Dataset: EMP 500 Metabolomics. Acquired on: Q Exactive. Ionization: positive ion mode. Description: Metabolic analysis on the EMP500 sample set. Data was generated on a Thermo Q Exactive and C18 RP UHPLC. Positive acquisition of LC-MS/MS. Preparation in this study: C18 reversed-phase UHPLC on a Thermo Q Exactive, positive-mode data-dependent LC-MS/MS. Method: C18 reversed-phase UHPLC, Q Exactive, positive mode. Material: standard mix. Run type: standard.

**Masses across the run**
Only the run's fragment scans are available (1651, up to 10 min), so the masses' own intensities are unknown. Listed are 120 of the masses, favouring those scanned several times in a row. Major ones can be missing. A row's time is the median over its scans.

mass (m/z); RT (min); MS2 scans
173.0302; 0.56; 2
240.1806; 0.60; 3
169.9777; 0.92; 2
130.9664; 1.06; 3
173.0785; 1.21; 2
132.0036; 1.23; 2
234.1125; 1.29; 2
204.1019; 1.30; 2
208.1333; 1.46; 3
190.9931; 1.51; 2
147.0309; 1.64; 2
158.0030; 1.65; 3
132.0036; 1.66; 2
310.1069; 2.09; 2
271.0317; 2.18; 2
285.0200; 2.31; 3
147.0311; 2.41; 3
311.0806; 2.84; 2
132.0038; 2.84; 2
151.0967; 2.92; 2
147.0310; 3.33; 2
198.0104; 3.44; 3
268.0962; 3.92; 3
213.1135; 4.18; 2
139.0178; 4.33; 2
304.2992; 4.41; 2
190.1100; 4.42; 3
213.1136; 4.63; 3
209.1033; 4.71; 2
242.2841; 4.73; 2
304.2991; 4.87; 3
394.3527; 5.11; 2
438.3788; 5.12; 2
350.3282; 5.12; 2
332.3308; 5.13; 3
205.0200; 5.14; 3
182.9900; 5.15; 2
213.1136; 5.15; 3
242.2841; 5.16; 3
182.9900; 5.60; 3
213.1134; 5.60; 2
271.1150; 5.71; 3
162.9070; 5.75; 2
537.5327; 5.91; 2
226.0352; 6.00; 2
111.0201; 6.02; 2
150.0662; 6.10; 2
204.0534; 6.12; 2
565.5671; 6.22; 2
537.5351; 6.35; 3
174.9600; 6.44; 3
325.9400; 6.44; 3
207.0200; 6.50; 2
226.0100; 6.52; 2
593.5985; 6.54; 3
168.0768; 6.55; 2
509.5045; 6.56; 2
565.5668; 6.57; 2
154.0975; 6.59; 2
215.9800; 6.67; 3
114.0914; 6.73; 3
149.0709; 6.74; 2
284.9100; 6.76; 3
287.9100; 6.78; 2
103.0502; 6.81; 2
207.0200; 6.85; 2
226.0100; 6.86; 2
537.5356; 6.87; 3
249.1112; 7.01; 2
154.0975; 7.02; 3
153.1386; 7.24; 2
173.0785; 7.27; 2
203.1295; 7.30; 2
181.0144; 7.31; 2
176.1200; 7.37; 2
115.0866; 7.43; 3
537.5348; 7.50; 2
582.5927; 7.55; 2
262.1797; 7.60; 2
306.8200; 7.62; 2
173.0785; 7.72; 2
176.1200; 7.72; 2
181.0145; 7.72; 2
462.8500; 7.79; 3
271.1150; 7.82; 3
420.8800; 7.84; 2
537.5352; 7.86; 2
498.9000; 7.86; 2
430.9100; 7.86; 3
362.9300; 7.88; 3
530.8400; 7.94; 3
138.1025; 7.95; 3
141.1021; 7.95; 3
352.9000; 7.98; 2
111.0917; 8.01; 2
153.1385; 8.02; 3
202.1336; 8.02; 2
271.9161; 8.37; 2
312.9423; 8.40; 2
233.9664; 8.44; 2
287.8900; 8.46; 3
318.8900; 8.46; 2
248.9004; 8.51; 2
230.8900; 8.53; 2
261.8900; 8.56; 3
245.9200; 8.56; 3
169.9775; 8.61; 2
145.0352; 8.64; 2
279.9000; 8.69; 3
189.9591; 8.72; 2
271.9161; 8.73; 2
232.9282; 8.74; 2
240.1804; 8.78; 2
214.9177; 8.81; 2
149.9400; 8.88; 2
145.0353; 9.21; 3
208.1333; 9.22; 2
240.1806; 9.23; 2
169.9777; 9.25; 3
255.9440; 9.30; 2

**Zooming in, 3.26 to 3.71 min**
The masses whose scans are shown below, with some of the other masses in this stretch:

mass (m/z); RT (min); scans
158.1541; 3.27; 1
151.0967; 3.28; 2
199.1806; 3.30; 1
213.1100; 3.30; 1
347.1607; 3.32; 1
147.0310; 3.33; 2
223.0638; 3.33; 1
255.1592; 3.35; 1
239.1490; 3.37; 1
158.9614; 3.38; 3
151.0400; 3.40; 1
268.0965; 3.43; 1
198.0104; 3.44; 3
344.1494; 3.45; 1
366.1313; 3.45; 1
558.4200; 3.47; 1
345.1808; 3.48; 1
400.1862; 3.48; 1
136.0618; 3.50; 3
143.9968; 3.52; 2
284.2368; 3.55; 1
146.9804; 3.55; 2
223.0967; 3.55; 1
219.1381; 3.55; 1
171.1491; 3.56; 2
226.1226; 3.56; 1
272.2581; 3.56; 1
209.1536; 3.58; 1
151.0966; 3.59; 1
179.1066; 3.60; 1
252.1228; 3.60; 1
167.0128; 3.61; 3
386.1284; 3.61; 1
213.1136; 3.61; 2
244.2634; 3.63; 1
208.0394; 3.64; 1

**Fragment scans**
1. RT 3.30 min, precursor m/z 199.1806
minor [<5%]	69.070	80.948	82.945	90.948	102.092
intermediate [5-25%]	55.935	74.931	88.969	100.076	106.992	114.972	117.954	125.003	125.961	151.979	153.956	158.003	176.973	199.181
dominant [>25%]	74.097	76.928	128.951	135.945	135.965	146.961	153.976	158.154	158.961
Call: Best ion formula, uncertain: C11H23N2O+. Much of the strong signal is not assigned to this ion.

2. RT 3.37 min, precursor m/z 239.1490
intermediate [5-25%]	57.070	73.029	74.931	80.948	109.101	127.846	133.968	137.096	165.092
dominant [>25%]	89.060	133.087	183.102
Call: [M+H]+ of C10H22O6; a weak lead is pentaethylene glycol, OCCOCCOCCOCCOCCO or something close to it.
Candidates for C10H22O6 [M+H]+, with the chance of each: pentaethylene glycol, OCCOCCOCCOCCOCCO, p=0.47 | something else, p=0.53

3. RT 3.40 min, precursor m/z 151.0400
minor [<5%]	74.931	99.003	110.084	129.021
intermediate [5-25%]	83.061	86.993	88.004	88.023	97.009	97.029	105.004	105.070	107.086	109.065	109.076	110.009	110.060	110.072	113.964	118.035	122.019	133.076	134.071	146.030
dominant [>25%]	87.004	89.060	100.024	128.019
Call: Fragments with one fitting formula: 97.029 C5H5O2+, 89.060 C4H9O2+. Often a marker: 89.060 (polyethylene glycol unit); isomers are possible.

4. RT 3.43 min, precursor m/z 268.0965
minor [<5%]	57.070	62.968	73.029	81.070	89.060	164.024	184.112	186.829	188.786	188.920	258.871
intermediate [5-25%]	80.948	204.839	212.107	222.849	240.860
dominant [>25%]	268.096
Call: Best ion formula, uncertain: C16H14NO3+. This scan alone may not settle the call.

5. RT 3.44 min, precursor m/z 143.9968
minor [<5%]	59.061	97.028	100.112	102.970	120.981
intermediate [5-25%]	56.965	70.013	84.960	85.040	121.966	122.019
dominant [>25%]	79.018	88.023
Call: Fragments with one fitting formula: 79.018 C5H3O+.

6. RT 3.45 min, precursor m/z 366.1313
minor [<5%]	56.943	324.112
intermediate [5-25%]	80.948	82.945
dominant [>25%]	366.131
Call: Composition C19H21NNaO5+; not identified further. Another ion of the same compound would help confirm this.

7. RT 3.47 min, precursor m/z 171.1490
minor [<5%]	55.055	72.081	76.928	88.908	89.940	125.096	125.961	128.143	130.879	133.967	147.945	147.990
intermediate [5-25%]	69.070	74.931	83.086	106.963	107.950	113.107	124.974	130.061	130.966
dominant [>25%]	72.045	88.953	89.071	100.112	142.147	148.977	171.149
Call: C9H19N2O+; most likely C9H18N2O as [M+H]+. No structure assigned.
Candidates for C9H18N2O [M+H]+, with the chance of each: 3-Cyclohexyl-1,1-dimethylurea, CN(C)C(=O)NC1CCCCC1, p=0.33 | 1-Cyclohexyl-3-ethylurea, CCNC(=O)NC1CCCCC1, p=0.04 | something else, p=0.63

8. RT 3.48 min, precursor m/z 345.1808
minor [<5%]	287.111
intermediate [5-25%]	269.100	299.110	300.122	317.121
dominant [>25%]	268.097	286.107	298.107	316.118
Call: Neutral losses: C3H9N to 286.107. Best ion formula, uncertain: C19H25N2O4+.
Candidates for C19H21NO4 [M+NH4]+, with the chance of each: CC(C)OC(=O)c1cc2cc3c4c(c2oc1=O)CCCN4CCC3, p=0.43 | something else, p=0.57

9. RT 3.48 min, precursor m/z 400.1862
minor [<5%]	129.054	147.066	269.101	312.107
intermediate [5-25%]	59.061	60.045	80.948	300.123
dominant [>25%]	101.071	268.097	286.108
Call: Fragments with one fitting formula: 101.071 C4H9N2O+, 60.045 C2H6NO+, 59.061 C2H7N2+. Formula candidates: C21H26N3O5+ 0.86. Top candidate: [M+H]+ of C21H25N3O5.

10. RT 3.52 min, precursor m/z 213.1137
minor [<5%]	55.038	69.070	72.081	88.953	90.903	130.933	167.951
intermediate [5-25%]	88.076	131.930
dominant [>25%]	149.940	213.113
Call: Likely inorganic or metal-containing ion.

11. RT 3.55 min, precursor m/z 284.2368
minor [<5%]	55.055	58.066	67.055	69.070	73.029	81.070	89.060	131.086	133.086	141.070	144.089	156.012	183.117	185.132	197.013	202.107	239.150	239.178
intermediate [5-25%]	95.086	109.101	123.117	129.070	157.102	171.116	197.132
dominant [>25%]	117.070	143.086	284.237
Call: C20H30N+; most likely C20H29N as [M+H]+. No structure assigned.
Candidates for C20H29N [M+H]+, with the chance of each: CN(C)CCC=C1c2ccccc2CCC2CCCCC12, p=0.28 | something else, p=0.72

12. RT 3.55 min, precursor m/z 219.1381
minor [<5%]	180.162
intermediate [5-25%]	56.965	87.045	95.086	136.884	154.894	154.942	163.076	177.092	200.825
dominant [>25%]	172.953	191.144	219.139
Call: Neutral losses: CO to 191.144, C3H6 to 177.092, C4H8 to 163.076. Composition C14H19O2+; not identified further. This scan alone may not settle the call.

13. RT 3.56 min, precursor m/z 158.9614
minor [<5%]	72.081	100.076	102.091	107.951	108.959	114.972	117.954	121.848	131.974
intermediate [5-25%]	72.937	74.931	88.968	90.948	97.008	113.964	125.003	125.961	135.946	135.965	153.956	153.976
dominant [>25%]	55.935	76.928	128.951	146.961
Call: Likely salt cluster ion.

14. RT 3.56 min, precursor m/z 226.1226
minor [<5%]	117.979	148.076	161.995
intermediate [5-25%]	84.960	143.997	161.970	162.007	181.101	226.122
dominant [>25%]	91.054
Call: Best ion formula, uncertain: C15H16NO+.

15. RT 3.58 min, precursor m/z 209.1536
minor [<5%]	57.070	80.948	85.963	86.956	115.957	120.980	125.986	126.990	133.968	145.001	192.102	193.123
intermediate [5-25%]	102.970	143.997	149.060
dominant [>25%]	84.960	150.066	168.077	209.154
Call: Composition C13H21O2+; not identified further. This scan alone may not settle the call.

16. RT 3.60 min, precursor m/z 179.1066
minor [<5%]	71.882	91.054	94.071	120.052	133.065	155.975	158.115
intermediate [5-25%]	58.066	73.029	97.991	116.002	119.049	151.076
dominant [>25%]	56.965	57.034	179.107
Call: Neutral losses: C2H4 to 151.076. C11H15O2+; most likely C11H14O2 as [M+H]+. No structure assigned.
Candidates for C11H14O2 [M+H]+, with the chance of each: 1-(4-ethoxyphenyl)propan-1-one, CCOc1ccc(C(=O)CC)cc1, p=0.10 | something else, p=0.90

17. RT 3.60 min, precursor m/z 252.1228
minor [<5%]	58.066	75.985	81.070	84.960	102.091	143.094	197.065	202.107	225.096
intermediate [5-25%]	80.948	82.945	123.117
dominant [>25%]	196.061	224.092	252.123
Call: Neutral losses: C2H4 to 224.092, C4H8 to 196.061. Likely CCOC(=O)c1cc(C(=O)OCC)c(C)nc1C (C13H17NO4, [M+H]+).
Candidates for C13H17NO4 [M+H]+, with the chance of each: CCOC(=O)c1cc(C(=O)OCC)c(C)nc1C, p=0.70 | diethyl 2-ethylpyridine-3,5-dicarboxylate, CCOC(=O)c1cnc(CC)c(C(=O)OCC)c1, p=0.08 | something else, p=0.22

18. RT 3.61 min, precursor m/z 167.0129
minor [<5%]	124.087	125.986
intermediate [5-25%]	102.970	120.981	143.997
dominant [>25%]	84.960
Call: Likely inorganic or metal-containing ion.

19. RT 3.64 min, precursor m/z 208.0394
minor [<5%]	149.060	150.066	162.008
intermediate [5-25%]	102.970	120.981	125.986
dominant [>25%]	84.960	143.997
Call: Reads as calcium adduct ion (CaC7H10N3O2+).

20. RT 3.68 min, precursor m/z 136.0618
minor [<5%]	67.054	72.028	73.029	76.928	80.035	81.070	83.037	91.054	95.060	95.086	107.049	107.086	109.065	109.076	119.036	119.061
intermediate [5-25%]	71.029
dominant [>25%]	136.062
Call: Neutral losses: NH3 to 119.036. Best ion formula, uncertain: C5H6N5+. This scan alone may not settle the call.

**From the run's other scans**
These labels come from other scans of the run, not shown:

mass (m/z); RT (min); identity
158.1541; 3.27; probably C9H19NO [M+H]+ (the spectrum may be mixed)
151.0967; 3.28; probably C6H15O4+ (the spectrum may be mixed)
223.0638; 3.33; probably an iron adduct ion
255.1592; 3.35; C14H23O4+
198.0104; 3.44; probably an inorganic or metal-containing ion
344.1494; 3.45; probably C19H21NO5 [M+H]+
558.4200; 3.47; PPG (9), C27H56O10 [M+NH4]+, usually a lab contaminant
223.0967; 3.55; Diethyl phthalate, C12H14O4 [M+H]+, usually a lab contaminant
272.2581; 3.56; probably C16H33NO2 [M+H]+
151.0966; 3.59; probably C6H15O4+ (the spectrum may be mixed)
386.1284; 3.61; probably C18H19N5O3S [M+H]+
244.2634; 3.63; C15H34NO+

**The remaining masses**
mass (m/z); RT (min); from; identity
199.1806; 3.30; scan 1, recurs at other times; tentatively C11H23N2O+ (the spectrum may be mixed) (perhaps background, or a peak's tail)
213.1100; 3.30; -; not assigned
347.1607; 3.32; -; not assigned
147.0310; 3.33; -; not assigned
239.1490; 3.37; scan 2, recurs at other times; tentatively pentaethylene glycol or an isomer, C10H22O6 [M+H]+, usually a lab contaminant (perhaps background, or a peak's tail)
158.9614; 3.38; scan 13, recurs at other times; probably a salt cluster ion (perhaps background, or a peak's tail)
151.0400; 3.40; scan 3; not assigned
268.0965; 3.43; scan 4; tentatively C16H14NO3+
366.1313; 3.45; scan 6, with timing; probably [M+Na]+ of the molecule that gives 344.1494 (C19H21NO5)
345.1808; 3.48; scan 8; tentatively C19H25N2O4+
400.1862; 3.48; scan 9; not assigned
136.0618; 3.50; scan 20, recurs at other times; tentatively C5H6N5+ (perhaps background, or a peak's tail)
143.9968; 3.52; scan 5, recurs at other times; not assigned (perhaps background, or a peak's tail)
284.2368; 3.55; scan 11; probably C20H29N [M+H]+
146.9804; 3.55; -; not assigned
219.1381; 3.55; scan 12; probably C14H19O2+
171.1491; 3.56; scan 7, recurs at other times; probably C9H18N2O [M+H]+ (perhaps background, or a peak's tail)
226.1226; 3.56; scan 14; tentatively C15H16NO+
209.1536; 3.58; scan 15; probably C13H21O2+
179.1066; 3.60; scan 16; probably C11H14O2 [M+H]+
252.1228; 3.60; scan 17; likely CCOC(=O)c1cc(C(=O)OCC)c(C)nc1C, C13H17NO4 [M+H]+
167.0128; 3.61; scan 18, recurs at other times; probably an inorganic or metal-containing ion (perhaps background, or a peak's tail)
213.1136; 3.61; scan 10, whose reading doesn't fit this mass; not assigned
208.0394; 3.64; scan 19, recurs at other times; probably a calcium adduct ion (perhaps background, or a peak's tail)

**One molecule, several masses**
- At 3.45 min, 2 masses probably come from one molecule, C19H21NO5: 344.1494 [M+H]+ and 366.1313 [M+Na]+.